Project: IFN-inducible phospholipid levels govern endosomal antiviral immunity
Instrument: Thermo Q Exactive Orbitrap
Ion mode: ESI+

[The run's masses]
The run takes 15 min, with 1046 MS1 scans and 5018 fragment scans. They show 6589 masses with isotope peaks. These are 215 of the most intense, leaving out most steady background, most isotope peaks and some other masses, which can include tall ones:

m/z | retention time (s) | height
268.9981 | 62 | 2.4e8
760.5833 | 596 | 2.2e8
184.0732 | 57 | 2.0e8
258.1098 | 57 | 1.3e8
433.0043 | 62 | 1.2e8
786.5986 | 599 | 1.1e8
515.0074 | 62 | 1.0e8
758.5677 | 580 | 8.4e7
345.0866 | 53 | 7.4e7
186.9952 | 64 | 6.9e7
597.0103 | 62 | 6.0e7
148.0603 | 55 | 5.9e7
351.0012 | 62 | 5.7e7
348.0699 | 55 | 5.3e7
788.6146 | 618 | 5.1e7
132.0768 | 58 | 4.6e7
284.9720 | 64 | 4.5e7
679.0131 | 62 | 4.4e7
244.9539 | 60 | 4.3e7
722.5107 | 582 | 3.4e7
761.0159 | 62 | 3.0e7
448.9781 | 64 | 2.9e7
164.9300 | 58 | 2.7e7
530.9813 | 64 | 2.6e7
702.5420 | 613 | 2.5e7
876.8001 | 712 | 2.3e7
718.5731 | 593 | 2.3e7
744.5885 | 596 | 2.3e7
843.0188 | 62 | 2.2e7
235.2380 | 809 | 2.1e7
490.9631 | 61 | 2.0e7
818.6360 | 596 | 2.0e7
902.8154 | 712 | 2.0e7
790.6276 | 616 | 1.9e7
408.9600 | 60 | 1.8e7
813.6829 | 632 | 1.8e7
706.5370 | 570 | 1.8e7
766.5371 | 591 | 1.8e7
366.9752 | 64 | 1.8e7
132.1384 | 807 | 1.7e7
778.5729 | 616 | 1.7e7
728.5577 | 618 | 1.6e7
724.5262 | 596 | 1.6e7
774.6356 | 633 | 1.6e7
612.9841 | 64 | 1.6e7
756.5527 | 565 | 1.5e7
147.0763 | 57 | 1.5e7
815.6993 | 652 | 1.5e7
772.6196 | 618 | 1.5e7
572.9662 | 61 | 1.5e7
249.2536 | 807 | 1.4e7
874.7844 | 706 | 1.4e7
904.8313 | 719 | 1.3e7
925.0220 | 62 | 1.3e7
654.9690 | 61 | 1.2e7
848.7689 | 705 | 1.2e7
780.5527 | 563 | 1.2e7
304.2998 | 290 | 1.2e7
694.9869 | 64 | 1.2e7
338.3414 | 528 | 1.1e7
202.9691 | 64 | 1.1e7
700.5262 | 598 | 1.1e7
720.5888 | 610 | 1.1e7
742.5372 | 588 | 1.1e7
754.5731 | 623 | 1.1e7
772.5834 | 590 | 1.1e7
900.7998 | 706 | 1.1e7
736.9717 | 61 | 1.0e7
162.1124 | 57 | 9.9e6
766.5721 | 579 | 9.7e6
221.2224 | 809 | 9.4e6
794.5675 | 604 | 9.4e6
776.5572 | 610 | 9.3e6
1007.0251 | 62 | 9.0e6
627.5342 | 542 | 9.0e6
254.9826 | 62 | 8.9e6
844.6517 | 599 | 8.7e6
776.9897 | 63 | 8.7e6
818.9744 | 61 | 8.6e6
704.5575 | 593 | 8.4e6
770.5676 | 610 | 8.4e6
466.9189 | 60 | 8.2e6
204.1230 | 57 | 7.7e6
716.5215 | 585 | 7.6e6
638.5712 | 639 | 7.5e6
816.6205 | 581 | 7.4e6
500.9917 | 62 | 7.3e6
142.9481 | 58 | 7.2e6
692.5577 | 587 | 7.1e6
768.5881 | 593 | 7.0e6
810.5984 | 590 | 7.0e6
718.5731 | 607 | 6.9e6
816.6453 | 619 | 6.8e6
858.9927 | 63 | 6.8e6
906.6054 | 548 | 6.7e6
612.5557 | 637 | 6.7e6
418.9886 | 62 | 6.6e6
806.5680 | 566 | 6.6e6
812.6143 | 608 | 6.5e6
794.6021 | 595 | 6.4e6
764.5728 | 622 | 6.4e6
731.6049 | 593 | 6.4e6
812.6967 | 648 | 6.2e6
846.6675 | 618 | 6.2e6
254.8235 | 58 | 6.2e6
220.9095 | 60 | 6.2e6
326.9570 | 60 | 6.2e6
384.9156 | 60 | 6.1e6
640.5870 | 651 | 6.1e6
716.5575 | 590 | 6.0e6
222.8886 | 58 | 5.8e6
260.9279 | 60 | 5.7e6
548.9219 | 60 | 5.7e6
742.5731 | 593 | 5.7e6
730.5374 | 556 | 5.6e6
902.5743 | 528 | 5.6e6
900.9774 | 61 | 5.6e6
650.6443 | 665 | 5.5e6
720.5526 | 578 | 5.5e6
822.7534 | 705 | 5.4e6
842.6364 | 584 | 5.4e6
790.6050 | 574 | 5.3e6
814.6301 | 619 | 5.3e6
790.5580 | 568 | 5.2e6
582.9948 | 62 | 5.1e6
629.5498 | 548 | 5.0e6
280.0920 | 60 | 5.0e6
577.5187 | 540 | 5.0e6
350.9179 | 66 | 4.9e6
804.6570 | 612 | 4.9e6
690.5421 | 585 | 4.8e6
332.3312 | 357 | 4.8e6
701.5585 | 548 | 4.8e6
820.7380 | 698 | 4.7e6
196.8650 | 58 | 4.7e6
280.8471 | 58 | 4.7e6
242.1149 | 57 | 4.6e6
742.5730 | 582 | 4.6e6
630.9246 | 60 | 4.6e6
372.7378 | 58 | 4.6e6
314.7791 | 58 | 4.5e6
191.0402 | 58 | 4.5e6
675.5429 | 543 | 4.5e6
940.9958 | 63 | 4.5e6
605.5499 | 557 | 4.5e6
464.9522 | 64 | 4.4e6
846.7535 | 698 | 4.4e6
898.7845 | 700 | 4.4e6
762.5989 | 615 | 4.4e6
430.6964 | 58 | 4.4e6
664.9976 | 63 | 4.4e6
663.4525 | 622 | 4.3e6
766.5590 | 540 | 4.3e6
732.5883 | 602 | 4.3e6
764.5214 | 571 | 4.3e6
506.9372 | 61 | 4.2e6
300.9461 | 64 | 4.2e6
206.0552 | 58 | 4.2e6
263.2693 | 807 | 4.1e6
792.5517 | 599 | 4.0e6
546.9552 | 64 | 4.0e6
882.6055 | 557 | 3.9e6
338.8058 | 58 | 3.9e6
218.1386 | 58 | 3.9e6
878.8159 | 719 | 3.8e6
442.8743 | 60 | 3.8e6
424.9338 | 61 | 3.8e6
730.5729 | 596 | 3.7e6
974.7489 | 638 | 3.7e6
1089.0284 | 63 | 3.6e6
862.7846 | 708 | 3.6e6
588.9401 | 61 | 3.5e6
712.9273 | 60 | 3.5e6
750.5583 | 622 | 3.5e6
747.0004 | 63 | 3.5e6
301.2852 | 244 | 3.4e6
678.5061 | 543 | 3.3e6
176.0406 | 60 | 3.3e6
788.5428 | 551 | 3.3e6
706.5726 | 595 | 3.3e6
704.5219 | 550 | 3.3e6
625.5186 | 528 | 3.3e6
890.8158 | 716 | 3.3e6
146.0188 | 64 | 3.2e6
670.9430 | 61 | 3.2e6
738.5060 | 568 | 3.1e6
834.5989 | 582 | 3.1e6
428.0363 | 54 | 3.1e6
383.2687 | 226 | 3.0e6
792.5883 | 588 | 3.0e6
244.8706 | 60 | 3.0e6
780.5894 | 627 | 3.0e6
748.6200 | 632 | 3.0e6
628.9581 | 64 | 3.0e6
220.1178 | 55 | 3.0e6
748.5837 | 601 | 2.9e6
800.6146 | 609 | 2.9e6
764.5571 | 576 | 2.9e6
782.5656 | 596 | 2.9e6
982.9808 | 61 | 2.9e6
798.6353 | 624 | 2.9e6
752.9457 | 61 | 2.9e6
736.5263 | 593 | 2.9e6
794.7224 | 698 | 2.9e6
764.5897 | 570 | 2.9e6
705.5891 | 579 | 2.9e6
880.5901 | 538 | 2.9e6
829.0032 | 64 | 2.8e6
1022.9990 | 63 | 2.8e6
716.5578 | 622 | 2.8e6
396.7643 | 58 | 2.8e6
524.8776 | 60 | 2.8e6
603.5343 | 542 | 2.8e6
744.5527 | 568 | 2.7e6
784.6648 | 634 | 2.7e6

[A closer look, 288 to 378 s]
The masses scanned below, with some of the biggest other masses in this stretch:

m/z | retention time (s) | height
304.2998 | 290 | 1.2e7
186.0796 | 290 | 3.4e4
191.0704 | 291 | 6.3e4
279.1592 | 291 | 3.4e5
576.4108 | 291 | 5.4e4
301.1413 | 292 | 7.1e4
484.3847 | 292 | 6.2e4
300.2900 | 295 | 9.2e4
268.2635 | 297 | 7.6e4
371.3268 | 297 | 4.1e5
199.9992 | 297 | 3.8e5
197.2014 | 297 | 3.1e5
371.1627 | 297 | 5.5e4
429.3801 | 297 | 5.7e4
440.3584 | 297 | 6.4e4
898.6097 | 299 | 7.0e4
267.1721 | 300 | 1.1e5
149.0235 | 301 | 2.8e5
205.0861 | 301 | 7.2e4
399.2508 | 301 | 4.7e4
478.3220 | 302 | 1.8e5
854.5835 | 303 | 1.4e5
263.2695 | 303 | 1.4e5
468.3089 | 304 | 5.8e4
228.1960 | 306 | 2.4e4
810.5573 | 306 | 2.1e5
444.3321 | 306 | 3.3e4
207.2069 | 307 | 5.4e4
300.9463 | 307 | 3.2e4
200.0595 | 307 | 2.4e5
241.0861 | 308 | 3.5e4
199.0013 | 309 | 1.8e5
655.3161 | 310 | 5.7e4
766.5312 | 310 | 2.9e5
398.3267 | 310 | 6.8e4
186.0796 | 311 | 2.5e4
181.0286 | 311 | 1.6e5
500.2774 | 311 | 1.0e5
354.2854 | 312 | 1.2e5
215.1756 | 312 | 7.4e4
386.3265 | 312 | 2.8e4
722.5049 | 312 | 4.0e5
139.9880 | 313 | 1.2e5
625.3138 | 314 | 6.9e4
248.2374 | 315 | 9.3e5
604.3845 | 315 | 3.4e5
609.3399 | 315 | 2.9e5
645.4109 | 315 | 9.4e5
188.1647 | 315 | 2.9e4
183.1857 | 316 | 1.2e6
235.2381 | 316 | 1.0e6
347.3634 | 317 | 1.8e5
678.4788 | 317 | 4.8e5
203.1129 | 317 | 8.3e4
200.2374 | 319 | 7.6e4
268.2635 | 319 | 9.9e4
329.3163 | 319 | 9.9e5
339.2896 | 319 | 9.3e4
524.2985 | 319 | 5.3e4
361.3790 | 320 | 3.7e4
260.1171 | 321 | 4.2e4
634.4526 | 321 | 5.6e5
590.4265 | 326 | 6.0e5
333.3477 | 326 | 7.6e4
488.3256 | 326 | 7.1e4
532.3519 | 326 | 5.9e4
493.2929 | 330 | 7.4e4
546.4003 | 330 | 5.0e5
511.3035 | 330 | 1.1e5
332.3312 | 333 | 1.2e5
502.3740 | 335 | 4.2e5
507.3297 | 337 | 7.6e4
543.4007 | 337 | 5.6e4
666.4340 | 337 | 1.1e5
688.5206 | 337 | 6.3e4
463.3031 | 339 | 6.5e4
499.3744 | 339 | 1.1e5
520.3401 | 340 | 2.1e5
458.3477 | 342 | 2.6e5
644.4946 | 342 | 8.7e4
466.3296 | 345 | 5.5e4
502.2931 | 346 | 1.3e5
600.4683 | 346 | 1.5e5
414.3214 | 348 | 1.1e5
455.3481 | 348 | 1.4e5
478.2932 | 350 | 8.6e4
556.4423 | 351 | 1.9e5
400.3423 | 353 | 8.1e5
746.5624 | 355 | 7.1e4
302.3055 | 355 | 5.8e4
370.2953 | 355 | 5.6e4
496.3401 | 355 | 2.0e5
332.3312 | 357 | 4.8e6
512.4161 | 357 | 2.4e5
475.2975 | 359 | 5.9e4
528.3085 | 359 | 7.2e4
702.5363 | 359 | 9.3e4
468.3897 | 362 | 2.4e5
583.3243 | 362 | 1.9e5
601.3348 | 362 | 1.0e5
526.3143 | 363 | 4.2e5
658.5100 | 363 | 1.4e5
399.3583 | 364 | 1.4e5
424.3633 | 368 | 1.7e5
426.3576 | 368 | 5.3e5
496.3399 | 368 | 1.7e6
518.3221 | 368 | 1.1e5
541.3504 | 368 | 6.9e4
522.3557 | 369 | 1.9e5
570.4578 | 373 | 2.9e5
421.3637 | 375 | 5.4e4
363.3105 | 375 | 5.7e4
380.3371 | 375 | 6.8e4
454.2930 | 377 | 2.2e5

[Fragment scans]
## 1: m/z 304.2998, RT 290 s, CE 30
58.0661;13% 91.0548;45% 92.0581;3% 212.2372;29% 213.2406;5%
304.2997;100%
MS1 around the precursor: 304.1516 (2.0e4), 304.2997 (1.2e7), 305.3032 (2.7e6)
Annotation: Benzododecinium, CCCCCCCCCCCC[N+](C)(C)Cc1ccccc1 or a close isomer (C21H38N, [M]+). Confidence 0.96. Likely class: Benzene and substituted derivatives.
Peak formulas, by exact mass:
  58.0661: C3H8N+
  91.0548: C7H7+
  212.2372: C14H30N+ (loss of C7H8)
  304.2997: C21H38N+ (precursor)

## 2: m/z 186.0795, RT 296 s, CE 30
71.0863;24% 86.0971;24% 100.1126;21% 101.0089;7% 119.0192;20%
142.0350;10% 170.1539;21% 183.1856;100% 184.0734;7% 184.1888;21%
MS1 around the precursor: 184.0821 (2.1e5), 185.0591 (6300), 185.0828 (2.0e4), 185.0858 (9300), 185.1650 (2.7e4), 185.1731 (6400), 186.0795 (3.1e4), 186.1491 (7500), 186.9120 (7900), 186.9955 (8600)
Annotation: Fragments with one fitting formula: 71.0863 C5H11+.

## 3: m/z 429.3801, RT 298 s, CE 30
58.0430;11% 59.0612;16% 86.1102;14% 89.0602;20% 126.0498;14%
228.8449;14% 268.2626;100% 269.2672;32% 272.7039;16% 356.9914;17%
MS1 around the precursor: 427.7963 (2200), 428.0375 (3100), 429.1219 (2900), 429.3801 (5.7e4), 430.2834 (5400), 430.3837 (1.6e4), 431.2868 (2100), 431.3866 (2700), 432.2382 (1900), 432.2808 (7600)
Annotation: Fragments with one fitting formula: 89.0602 C4H9O2+, 59.0612 C2H7N2+.

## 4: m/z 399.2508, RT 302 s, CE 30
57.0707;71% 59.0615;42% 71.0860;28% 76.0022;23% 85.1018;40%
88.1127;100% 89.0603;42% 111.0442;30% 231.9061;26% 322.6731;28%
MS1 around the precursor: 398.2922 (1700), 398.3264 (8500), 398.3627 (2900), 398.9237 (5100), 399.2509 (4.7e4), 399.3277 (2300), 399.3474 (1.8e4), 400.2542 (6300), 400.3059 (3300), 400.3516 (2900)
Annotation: Ion formula probably C18H40O7P+. This scan alone may not settle the call. Much of the strong signal is not assigned to this ion.

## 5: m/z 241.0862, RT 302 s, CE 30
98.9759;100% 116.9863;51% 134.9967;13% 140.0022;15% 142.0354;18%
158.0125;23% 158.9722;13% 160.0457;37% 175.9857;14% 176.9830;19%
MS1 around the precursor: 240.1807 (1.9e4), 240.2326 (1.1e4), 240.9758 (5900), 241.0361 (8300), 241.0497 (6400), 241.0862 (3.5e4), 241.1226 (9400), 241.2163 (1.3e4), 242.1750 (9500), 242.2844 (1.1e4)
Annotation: No confident match or formula. The spectrum may be mixed.

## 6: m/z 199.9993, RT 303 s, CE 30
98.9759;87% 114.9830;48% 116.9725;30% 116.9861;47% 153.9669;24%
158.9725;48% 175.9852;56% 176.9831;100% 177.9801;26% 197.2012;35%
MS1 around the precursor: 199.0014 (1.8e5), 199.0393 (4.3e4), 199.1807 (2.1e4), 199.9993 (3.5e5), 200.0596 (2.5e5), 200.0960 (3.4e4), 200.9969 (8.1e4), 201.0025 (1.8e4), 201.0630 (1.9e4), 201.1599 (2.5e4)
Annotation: Reads as inorganic or metal-containing ion. Confidence 0.80. The spectrum may be mixed.

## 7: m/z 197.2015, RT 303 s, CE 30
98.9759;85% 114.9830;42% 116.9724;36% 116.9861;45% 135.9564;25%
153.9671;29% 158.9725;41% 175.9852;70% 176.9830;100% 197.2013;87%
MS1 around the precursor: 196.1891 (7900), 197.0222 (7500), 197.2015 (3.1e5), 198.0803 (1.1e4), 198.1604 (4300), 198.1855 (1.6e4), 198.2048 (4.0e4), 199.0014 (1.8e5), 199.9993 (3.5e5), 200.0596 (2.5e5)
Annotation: Ion formula probably C12H25N2+. The call may need more than this one scan. Much of the strong signal is not assigned to this ion.

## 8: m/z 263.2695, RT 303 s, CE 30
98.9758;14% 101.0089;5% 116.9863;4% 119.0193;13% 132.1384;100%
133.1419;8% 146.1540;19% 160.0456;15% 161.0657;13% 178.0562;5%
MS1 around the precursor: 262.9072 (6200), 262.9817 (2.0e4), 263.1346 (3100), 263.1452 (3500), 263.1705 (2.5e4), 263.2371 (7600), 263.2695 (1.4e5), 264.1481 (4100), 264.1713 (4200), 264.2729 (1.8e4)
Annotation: Ion formula probably C14H35N2O2+. Another ion of the same compound would help confirm this. Confidence 0.81.
Peak formulas, by exact mass:
  132.1384: C7H18NO+
  146.1540: C8H20NO+

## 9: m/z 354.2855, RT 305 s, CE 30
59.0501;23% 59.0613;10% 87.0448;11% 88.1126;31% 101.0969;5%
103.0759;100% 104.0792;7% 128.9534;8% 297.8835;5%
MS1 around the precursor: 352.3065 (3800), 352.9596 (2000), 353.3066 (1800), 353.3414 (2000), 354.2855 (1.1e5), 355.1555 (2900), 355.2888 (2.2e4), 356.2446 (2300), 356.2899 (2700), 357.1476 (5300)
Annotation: Composition C17H40NO6+; not identified further. Confidence 0.97. Likely class: Organooxygen compounds. This scan alone may not settle the call.
Peak formulas, by exact mass:
  59.0501: C3H7O+
  87.0448: C4H7O2+
  101.0969: C6H13O+
  103.0759: C5H11O2+

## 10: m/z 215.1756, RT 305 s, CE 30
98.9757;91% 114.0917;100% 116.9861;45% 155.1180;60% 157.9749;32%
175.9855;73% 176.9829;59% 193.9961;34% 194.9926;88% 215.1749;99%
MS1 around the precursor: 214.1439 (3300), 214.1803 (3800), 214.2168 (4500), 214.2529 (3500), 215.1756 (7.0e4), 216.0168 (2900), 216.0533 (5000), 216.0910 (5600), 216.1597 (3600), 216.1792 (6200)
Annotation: Ion formula probably C11H23N2O2+. The call may need more than this one scan. Much of the strong signal is not assigned to this ion.

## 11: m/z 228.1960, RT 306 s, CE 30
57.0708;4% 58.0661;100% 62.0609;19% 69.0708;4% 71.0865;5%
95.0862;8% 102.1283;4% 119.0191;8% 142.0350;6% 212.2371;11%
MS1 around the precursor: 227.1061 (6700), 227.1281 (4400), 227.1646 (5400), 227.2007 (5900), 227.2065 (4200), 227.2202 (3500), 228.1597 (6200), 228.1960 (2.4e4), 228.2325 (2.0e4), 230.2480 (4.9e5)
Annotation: Composition C13H26NO2+; not identified further. Confidence 0.99.
Peak formulas, by exact mass:
  58.0661: C3H8N+
  62.0609: C2H8NO+
  69.0708: C5H9+
  71.0865: C5H11+
  95.0862: C7H11+
  102.1283: C6H16N+

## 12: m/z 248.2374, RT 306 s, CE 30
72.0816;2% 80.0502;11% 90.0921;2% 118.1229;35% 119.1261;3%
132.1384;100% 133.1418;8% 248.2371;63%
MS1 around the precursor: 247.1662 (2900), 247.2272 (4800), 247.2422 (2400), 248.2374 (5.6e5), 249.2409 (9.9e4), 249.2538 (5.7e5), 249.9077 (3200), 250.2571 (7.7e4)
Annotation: Ion formula probably C17H30N+. Much of the strong signal is not assigned to this ion.

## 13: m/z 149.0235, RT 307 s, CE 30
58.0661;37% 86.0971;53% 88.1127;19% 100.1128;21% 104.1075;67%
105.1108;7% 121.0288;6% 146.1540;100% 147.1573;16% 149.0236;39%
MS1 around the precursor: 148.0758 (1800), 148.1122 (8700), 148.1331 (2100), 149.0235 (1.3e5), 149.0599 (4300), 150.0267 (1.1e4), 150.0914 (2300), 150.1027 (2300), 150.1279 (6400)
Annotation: Unassigned.

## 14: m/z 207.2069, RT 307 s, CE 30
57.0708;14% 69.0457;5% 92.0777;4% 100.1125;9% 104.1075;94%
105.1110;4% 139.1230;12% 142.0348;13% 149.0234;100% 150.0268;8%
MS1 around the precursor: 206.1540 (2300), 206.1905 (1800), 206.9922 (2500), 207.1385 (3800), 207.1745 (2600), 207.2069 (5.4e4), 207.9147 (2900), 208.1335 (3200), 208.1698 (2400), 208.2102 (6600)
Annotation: Ion formula probably C10H27N2O2+. The call may need more than this one scan. Much of the strong signal is not assigned to this ion.

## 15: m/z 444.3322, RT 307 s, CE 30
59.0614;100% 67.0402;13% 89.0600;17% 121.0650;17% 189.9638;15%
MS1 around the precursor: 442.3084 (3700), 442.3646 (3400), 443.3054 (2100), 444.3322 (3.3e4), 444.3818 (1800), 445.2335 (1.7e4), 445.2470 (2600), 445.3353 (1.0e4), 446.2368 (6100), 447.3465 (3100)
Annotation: Ion formula probably C24H46NO6+. Much of the strong signal is not assigned to this ion.

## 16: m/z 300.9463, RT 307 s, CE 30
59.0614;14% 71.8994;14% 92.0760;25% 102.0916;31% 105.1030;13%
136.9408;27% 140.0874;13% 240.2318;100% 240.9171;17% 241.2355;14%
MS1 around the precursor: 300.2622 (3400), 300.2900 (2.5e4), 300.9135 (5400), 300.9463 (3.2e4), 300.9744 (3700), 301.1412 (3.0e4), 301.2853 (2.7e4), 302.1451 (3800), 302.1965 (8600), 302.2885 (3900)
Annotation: Unassigned. The spectrum may be mixed.

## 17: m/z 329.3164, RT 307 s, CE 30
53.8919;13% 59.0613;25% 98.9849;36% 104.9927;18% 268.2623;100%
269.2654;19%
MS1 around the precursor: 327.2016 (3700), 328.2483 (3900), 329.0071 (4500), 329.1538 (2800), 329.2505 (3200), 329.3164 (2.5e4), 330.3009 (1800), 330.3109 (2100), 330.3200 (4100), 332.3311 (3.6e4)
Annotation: Ion formula probably C19H41N2O2+. This scan alone may not settle the call.

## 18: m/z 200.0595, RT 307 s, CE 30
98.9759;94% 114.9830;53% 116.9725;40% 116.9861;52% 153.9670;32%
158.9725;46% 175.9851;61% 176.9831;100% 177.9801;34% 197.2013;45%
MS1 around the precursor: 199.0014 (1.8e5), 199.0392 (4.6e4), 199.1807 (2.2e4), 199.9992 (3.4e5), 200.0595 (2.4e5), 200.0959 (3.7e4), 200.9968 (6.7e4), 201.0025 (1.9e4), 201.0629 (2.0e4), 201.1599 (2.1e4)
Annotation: Not annotated. The spectrum may be mixed.

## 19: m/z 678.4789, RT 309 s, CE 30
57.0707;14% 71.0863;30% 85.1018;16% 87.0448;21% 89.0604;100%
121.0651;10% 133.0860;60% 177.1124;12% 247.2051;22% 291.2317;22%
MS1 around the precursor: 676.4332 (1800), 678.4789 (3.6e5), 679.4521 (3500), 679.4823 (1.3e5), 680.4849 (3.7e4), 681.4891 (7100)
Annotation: C35H68NO11+; most likely C35H64O11 as [M+NH4]+. No structure assigned. Confidence 0.98. Likely class: Phenol ethers.
Peak formulas, by exact mass:
  57.0707: C4H9+
  71.0863: C5H11+
  85.1018: C6H13+
  87.0448: C4H7O2+
  89.0604: C4H9O2+
  121.0651: C8H9O+
  133.0860: C6H13O3+
  177.1124: C8H17O4+
  291.2317: C19H31O2+
Candidates for C35H64O11 [M+NH4]+, with the chance of each:
  CCCCCCCCCc1ccc(OCCOCCOCCOCCOCCOCCOCCOCCOCCOCCO)cc1 (0.29)
  CCCCCCC(C)(C)c1ccc(OCCOCCOCCOCCOCCOCCOCCOCCOCCOCCO)cc1 (0.14)
  CC(C)C(C)CC(C)(C)c1ccc(OCCOCCOCCOCCOCCOCCOCCOCCOCCOCCO)cc1 (0.06)
  CC(C)CCCCCCc1ccc(OCCOCCOCCOCCOCCOCCOCCOCCOCCOCCO)cc1 (0.03)
  other (0.48)

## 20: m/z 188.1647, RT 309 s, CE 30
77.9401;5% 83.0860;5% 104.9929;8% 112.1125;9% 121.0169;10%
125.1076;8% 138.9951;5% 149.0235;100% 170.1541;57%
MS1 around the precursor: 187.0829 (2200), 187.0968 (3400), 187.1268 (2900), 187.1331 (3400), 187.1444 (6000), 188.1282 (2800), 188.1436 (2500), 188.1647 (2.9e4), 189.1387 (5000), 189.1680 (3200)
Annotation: Composition C10H22NO2+; not identified further. Much of the strong signal is not assigned to this ion.

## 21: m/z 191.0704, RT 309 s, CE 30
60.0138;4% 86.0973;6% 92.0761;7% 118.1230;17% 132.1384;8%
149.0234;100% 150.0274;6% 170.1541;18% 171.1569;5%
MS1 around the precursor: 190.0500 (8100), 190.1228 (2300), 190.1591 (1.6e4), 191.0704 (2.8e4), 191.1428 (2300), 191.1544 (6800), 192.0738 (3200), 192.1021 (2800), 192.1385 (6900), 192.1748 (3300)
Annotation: Mass differences fit C3H6 to 149.0234. Fragments with one fitting formula: 86.0973 C5H12N+.

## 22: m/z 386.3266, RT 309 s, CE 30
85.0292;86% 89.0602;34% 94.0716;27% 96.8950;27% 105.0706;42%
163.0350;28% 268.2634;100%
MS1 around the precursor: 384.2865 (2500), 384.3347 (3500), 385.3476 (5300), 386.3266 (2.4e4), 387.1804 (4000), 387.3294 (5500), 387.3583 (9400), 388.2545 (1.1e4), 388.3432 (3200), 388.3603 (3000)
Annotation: Ion formula probably C22H44NO4+. Confidence 0.87.
Peak formulas, by exact mass:
  85.0292: C4H5O2+
  105.0706: C8H9+
  268.2634: C17H34NO+

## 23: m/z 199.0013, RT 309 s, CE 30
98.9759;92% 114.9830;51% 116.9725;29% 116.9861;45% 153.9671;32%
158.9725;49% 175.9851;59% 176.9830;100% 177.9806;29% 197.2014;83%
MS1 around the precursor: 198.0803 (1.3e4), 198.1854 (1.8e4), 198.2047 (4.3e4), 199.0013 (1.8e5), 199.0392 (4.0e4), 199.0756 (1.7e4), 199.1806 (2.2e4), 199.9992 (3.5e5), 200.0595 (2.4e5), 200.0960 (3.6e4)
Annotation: Reads as inorganic or metal-containing ion. Confidence 0.80.

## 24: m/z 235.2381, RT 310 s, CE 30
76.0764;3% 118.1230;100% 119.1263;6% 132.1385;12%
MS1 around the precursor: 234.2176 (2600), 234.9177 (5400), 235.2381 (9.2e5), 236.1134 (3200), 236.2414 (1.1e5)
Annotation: The ion at 118.1230 would be the monomer if this is a proton-bound dimer. Fragments with one fitting formula: 132.1385 C7H18NO+, 118.1230 C6H16NO+.

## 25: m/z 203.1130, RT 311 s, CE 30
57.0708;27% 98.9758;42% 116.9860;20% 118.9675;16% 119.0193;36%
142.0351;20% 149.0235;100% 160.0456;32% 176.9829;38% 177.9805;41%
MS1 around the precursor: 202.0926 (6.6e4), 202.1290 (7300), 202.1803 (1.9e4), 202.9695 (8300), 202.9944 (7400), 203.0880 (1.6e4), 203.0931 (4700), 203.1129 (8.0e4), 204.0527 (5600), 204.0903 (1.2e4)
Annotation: Fragments with one fitting formula: 57.0708 C4H9+.

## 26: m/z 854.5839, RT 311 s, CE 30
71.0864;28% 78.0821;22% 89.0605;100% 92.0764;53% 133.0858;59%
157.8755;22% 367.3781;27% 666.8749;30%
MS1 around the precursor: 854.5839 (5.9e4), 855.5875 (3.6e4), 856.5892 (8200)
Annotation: Ion formula probably C43H84NO15+. Confidence 0.57.
Peak formulas, by exact mass:
  71.0864: C5H11+
  89.0605: C4H9O2+
  133.0858: C6H13O3+
Candidates for C43H80O15 [M+NH4]+, with the chance of each:
  CCCCCCCCCc1ccc(OCCOCCOCCOCCOCCOCCOCCOCCOCCOCCOCCOCCOCCOCCO)cc1 (0.12)
  other (0.88)

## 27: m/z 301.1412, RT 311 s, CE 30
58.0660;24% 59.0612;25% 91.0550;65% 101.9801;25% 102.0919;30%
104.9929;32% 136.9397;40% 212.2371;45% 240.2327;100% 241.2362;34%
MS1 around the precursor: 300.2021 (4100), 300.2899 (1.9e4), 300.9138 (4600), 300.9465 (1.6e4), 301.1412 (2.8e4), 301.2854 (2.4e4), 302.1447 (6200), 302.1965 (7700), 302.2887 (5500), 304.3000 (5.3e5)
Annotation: Composition C16H22NaO4+; not identified further. Another ion of the same compound would help confirm this. Much of the strong signal is not assigned to this ion. The spectrum may be mixed.

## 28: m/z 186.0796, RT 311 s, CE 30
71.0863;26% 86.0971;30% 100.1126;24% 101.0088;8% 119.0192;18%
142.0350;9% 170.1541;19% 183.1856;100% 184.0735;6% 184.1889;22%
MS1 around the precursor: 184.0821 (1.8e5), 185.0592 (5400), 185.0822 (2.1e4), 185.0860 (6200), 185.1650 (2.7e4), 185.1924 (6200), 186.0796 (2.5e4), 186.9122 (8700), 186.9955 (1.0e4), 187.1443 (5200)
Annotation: Fragments with one fitting formula: 71.0863 C5H11+.

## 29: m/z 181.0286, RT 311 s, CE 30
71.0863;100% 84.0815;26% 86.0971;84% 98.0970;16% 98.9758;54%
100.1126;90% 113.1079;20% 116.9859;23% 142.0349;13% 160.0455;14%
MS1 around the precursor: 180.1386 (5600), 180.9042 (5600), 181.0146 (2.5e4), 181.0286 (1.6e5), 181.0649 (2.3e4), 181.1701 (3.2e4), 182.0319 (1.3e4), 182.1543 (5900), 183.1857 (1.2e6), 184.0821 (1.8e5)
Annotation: No confident match or formula.

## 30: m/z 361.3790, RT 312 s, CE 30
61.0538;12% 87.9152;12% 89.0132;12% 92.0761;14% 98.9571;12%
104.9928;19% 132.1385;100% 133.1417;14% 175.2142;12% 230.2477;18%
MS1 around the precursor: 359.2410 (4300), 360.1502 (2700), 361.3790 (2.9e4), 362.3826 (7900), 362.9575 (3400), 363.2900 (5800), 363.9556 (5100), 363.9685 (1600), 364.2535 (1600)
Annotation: Fragments with one fitting formula: 132.1385 C7H18NO+.

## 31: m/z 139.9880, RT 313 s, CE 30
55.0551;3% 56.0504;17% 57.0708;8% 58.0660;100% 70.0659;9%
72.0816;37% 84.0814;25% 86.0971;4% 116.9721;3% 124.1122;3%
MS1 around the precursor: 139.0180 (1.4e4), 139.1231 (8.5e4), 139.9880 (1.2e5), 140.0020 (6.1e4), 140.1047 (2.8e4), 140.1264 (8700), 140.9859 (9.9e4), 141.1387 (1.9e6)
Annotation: No annotation. The spectrum may be mixed.

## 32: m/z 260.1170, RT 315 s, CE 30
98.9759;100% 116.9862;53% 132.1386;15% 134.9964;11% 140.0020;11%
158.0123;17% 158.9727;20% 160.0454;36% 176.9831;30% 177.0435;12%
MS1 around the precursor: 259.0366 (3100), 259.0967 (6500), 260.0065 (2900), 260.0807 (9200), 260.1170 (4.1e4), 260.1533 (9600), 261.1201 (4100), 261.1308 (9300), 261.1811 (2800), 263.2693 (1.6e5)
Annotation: Likely calcium adduct ion: CaC10H22NO4+. This scan alone may not settle the call. Confidence 0.91.

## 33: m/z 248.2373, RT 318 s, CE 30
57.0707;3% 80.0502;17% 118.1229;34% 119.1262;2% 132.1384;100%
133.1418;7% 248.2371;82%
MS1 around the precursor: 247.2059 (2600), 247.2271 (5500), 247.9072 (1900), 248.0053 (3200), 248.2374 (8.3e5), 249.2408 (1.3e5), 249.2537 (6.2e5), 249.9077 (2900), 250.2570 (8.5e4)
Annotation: Ion formula probably C17H30N+. Much of the strong signal is not assigned to this ion.

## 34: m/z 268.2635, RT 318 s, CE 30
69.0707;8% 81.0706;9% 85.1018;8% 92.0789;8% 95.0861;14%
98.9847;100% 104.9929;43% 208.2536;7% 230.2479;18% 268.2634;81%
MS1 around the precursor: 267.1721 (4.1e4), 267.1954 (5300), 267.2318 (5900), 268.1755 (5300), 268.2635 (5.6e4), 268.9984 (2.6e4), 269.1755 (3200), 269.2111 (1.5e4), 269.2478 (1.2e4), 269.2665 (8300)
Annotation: Ion formula probably C17H34NO+. Possibly formed in the source. Much of the strong signal is not assigned to this ion.

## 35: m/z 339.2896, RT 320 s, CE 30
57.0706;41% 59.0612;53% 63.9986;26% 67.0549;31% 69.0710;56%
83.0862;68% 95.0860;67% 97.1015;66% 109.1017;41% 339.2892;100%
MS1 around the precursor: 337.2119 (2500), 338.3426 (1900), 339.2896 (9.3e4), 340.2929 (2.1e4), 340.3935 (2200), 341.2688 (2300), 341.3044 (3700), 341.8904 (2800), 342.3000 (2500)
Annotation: Composition C21H39O3+; not identified further. Possibly formed in the source. Confidence 0.95.
Peak formulas, by exact mass:
  57.0706: C4H9+
  67.0549: C5H7+
  69.0710: C5H9+
  83.0862: C6H11+
  95.0860: C7H11+
  97.1015: C7H13+
  109.1017: C8H13+
  339.2892: C21H39O3+ (precursor)

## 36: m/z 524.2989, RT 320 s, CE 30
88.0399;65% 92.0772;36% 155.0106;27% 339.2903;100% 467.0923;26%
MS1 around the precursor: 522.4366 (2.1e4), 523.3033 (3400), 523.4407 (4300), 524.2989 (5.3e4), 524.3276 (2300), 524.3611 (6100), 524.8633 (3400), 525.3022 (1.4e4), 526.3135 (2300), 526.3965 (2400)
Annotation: Likely the lipid LPS 18:1 (C24H46NO9P, [M+H]+). Confidence 0.81.
Peak formulas, by exact mass:
  88.0399: C3H6NO2+
  155.0106: C3H8O5P+
  339.2903: C21H39O3+

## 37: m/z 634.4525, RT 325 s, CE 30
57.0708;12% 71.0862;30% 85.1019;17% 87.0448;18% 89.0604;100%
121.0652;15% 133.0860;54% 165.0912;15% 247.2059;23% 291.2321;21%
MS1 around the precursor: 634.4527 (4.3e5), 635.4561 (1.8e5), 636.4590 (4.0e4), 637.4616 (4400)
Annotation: Formula C33H60O10, ion [M+NH4]+. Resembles Nonoxynol-9 (CCCCCCCCCc1ccc(OCCOCCOCCOCCOCCOCCOCCOCCOCCO)cc1) but not peak for peak; possibly an isomer. Belongs to Phenol ethers.
Peak formulas, by exact mass:
  57.0708: C4H9+
  71.0862: C5H11+
  85.1019: C6H13+
  87.0448: C4H7O2+
  89.0604: C4H9O2+
  121.0652: C8H9O+
  133.0860: C6H13O3+
  165.0912: C10H13O2+
  247.2059: C17H27O+
  291.2321: C19H31O2+

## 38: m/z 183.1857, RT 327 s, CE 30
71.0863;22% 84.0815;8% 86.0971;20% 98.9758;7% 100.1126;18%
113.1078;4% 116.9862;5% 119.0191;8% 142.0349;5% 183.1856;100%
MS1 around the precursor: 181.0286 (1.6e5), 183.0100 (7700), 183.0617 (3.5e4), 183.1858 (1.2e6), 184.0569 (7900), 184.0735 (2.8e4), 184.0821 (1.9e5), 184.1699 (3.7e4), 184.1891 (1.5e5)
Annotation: C11H23N2+; most likely C11H22N2 as [M+H]+. No structure assigned. Confidence 0.82.
Peak formulas, by exact mass:
  71.0863: C5H11+
  84.0815: C5H10N+ (loss of C6H13N)
  86.0971: C5H12N+ (loss of C6H11N)
  100.1126: C6H14N+ (loss of C5H9N)
  113.1078: C6H13N2+ (loss of C5H10)
  183.1856: C11H23N2+ (precursor)

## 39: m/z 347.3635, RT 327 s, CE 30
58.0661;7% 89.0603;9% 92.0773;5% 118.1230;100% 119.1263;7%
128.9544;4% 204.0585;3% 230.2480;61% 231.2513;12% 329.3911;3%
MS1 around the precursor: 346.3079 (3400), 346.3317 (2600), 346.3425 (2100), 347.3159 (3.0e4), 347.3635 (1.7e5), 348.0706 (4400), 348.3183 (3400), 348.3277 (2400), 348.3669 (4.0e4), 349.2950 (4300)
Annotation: Fragments with one fitting formula: 118.1230 C6H16NO+, 89.0603 C4H9O2+, 58.0661 C3H8N+.

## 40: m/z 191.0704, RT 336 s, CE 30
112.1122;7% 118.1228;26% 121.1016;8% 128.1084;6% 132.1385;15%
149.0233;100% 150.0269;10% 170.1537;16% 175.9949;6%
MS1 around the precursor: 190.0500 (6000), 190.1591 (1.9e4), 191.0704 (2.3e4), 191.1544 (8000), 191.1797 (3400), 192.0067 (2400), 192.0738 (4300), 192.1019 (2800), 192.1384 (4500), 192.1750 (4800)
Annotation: Ion formula probably C11H11O3+. The call may need more than this one scan. Confidence 0.67.
Peak formulas, by exact mass:
  149.0233: C8H5O3+ (loss of C3H6)
Candidates for C11H12O4 [M+H-H2O]+, with the chance of each:
  2-propoxycarbonylbenzoic acid, CCCOC(=O)c1ccccc1C(=O)O (0.31)
  other (0.69)

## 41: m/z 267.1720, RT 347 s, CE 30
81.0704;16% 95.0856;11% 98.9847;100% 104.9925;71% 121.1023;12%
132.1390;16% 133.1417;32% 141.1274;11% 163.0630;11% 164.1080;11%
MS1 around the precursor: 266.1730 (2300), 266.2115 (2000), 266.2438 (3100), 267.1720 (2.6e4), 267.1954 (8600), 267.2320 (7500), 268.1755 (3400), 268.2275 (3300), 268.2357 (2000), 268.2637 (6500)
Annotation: [M+H]+ of C12H27O4P; best candidate, uncertain: Tributyl phosphate, CCCCOP(=O)(OCCCC)OCCCC. Much of the strong signal is not assigned to this ion.

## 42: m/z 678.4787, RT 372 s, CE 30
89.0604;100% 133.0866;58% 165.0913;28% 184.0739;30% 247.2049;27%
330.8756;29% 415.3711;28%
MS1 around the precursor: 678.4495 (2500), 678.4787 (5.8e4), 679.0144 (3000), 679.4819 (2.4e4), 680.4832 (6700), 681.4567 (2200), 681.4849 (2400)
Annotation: [M+NH4]+ of C35H64O11; best candidate, uncertain: CCCCCCCCCc1ccc(OCCOCCOCCOCCOCCOCCOCCOCCOCCOCCO)cc1. Confidence 0.65. Likely class: Phenol ethers.
Peak formulas, by exact mass:
  89.0604: C4H9O2+
  133.0866: C6H13O3+
  165.0913: C10H13O2+
Candidates for C35H64O11 [M+NH4]+, with the chance of each:
  CCCCCCCCCc1ccc(OCCOCCOCCOCCOCCOCCOCCOCCOCCOCCO)cc1 (0.65)
  other (0.35)

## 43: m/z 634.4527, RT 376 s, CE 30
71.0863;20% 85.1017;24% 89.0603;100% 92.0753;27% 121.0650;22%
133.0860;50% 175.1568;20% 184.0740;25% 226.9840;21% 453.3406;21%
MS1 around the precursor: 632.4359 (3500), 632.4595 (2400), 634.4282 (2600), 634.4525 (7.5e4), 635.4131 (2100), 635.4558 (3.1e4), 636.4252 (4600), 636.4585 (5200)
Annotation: C33H60O10, seen as [M+NH4]+; assigned to Nonoxynol-9, CCCCCCCCCc1ccc(OCCOCCOCCOCCOCCOCCOCCOCCOCCO)cc1. Confidence 0.91. Likely class: Phenol ethers.
Peak formulas, by exact mass:
  71.0863: C5H11+
  85.1017: C6H13+
  89.0603: C4H9O2+
  121.0650: C8H9O+
  133.0860: C6H13O3+
Candidates for C33H60O10 [M+NH4]+, with the chance of each:
  Nonoxynol-9, CCCCCCCCCc1ccc(OCCOCCOCCOCCOCCOCCOCCOCCOCCO)cc1 (0.91)
  other (0.09)

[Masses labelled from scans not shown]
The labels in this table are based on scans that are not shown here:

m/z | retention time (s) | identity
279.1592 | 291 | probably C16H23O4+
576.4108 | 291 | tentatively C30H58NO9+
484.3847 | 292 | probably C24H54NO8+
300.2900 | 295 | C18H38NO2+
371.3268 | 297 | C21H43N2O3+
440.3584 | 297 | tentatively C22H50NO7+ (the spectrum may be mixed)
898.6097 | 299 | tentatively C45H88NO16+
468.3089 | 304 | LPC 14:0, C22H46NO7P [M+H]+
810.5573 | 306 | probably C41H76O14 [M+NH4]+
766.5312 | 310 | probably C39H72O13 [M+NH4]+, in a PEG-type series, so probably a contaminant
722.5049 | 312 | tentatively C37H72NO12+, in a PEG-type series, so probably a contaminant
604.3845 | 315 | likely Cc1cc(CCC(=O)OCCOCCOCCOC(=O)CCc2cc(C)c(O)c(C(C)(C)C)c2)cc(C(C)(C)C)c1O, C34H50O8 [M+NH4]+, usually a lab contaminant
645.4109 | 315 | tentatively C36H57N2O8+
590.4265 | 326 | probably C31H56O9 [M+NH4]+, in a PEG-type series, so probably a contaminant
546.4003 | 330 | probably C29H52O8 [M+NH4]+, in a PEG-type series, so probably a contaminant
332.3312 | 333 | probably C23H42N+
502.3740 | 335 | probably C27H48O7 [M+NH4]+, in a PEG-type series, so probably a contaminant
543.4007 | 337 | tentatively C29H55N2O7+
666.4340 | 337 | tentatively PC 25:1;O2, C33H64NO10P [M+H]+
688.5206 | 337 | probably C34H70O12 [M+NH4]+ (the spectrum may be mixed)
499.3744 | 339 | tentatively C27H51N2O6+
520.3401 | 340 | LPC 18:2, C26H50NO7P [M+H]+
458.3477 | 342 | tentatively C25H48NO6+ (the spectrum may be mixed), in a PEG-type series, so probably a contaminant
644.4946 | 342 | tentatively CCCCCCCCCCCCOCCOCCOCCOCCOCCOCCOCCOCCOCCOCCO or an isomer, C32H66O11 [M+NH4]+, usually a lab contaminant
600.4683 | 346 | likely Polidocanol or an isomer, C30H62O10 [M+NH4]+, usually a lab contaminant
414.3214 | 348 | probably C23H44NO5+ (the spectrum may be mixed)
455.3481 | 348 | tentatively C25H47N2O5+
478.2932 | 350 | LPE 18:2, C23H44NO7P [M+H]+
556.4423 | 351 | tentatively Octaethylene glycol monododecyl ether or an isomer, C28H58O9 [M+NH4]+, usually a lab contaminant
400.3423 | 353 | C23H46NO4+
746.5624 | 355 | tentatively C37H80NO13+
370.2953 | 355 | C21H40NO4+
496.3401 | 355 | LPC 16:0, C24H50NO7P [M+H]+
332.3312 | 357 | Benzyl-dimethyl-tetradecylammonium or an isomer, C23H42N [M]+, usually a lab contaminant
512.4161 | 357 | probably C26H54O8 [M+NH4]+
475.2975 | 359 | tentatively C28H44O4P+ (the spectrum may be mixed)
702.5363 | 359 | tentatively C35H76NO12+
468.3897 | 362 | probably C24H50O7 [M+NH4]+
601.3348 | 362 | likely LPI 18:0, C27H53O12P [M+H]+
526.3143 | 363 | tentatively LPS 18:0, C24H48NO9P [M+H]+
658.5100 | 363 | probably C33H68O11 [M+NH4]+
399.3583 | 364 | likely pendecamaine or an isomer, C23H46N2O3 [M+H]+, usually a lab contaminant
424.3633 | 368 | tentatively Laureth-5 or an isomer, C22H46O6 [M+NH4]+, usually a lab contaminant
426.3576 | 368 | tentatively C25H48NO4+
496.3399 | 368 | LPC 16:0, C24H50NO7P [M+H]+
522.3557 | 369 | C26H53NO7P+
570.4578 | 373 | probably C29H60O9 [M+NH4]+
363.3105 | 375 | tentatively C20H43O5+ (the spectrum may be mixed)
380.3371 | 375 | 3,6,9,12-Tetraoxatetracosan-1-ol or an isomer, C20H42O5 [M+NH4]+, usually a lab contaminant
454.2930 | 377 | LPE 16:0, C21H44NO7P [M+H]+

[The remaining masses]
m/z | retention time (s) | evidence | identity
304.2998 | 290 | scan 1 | Benzododecinium or an isomer, C21H38N [M]+, usually a lab contaminant
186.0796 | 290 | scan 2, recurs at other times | unknown (perhaps background, or a peak's tail)
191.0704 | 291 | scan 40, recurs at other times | tentatively C11H11O3+ (perhaps background, or a peak's tail)
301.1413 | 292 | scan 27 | probably C16H22NaO4+ (the spectrum may be mixed)
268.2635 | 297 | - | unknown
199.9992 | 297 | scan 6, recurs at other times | probably an inorganic or metal-containing ion (perhaps background, or a peak's tail)
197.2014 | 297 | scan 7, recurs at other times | tentatively C12H25N2+ (the spectrum may be mixed) (perhaps background, or a peak's tail)
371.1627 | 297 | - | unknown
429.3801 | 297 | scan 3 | unknown
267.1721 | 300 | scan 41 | tentatively Tributyl phosphate, C12H27O4P [M+H]+ (the spectrum may be mixed), usually a lab contaminant
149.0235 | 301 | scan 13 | unknown
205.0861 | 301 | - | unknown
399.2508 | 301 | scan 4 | tentatively C18H40O7P+ (the spectrum may be mixed)
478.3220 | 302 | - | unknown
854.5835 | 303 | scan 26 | tentatively C43H84NO15+
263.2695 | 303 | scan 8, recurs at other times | tentatively C14H35N2O2+ (perhaps background, or a peak's tail)
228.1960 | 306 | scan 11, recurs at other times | C13H26NO2+ (perhaps background, or a peak's tail)
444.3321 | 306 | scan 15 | tentatively C24H46NO6+ (the spectrum may be mixed)
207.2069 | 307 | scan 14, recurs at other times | tentatively C10H27N2O2+ (the spectrum may be mixed) (perhaps background, or a peak's tail)
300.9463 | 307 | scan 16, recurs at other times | unknown (perhaps background, or a peak's tail)
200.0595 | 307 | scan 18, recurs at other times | unknown (perhaps background, or a peak's tail)
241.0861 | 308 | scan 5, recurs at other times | unknown (perhaps background, or a peak's tail)
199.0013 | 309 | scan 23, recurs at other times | probably an inorganic or metal-containing ion (perhaps background, or a peak's tail)
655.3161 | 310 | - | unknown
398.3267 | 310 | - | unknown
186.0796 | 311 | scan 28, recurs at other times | unknown (perhaps background, or a peak's tail)
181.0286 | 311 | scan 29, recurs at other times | unknown (perhaps background, or a peak's tail)
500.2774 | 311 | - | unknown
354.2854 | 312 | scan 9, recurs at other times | probably C17H40NO6+ (perhaps background, or a peak's tail)
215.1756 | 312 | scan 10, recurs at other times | tentatively C11H23N2O2+ (the spectrum may be mixed) (perhaps background, or a peak's tail)
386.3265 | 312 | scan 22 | tentatively C22H44NO4+
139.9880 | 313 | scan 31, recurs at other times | unknown (perhaps background, or a peak's tail)
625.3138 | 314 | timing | probably [M+K]+ of the molecule that gives 604.3845 (C34H50O8), usually a lab contaminant
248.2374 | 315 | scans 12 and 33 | tentatively C17H30N+ (the spectrum may be mixed)
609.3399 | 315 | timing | probably [M+Na]+ of the molecule that gives 604.3845 (C34H50O8), usually a lab contaminant
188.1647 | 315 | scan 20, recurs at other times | probably C10H22NO2+ (the spectrum may be mixed) (perhaps background, or a peak's tail)
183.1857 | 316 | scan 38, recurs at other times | probably C11H22N2 [M+H]+ (perhaps background, or a peak's tail)
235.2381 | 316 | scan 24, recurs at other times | unknown (perhaps background, or a peak's tail)
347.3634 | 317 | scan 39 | unknown
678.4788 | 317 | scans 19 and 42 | tentatively CCCCCCCCCc1ccc(OCCOCCOCCOCCOCCOCCOCCOCCOCCOCCO)cc1, C35H64O11 [M+NH4]+, usually a lab contaminant
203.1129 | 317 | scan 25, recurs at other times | unknown (perhaps background, or a peak's tail)
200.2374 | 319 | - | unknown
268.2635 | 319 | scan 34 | tentatively C17H34NO+ (the spectrum may be mixed)
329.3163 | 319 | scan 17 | tentatively C19H41N2O2+
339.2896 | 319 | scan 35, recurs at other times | C21H39O3+ (perhaps background, or a peak's tail)
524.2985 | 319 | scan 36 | likely LPS 18:1, C24H46NO9P [M+H]+
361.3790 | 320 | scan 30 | unknown
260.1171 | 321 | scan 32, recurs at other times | probably a calcium adduct ion (perhaps background, or a peak's tail)
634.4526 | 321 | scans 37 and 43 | Nonoxynol-9, C33H60O10 [M+NH4]+, usually a lab contaminant
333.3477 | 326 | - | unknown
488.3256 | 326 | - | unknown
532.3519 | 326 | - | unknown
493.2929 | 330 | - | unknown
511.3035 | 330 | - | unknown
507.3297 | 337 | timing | probably [M+Na]+ of the molecule that gives 502.3740 (C27H48O7), in a PEG-type series, so probably a contaminant
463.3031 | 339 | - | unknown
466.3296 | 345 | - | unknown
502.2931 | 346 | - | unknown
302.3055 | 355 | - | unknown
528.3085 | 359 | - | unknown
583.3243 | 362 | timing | probably [M+H-H2O]+ of the molecule that gives 601.3348 (likely LPI 18:0)
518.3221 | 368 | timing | probably [M+Na]+ of the molecule that gives 496.3399 (LPC 16:0)
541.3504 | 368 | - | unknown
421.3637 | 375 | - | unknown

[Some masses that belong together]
- At 315 s, 3 masses probably come from one molecule, likely Cc1cc(CCC(=O)OCCOCCOCCOC(=O)CCc2cc(C)c(O)c(C(C)(C)C)c2)cc(C(C)(C)C)c1O (C34H50O8), usually a lab contaminant: 604.3845 [M+NH4]+, 609.3399 [M+Na]+ and 625.3138 [M+K]+.
- At 335 s, 2 masses probably come from one molecule, C27H48O7, in a PEG-type series, so probably a contaminant: 502.3740 [M+NH4]+ and 507.3297 [M+Na]+.
- At 362 s, 2 masses probably come from one molecule, likely LPI 18:0 (C27H53O12P): 601.3348 [M+H]+ and 583.3243 [M+H-H2O]+.
- At 368 s, 2 masses probably come from one molecule, LPC 16:0 (C24H50NO7P): 496.3399 [M+H]+ and 518.3221 [M+Na]+.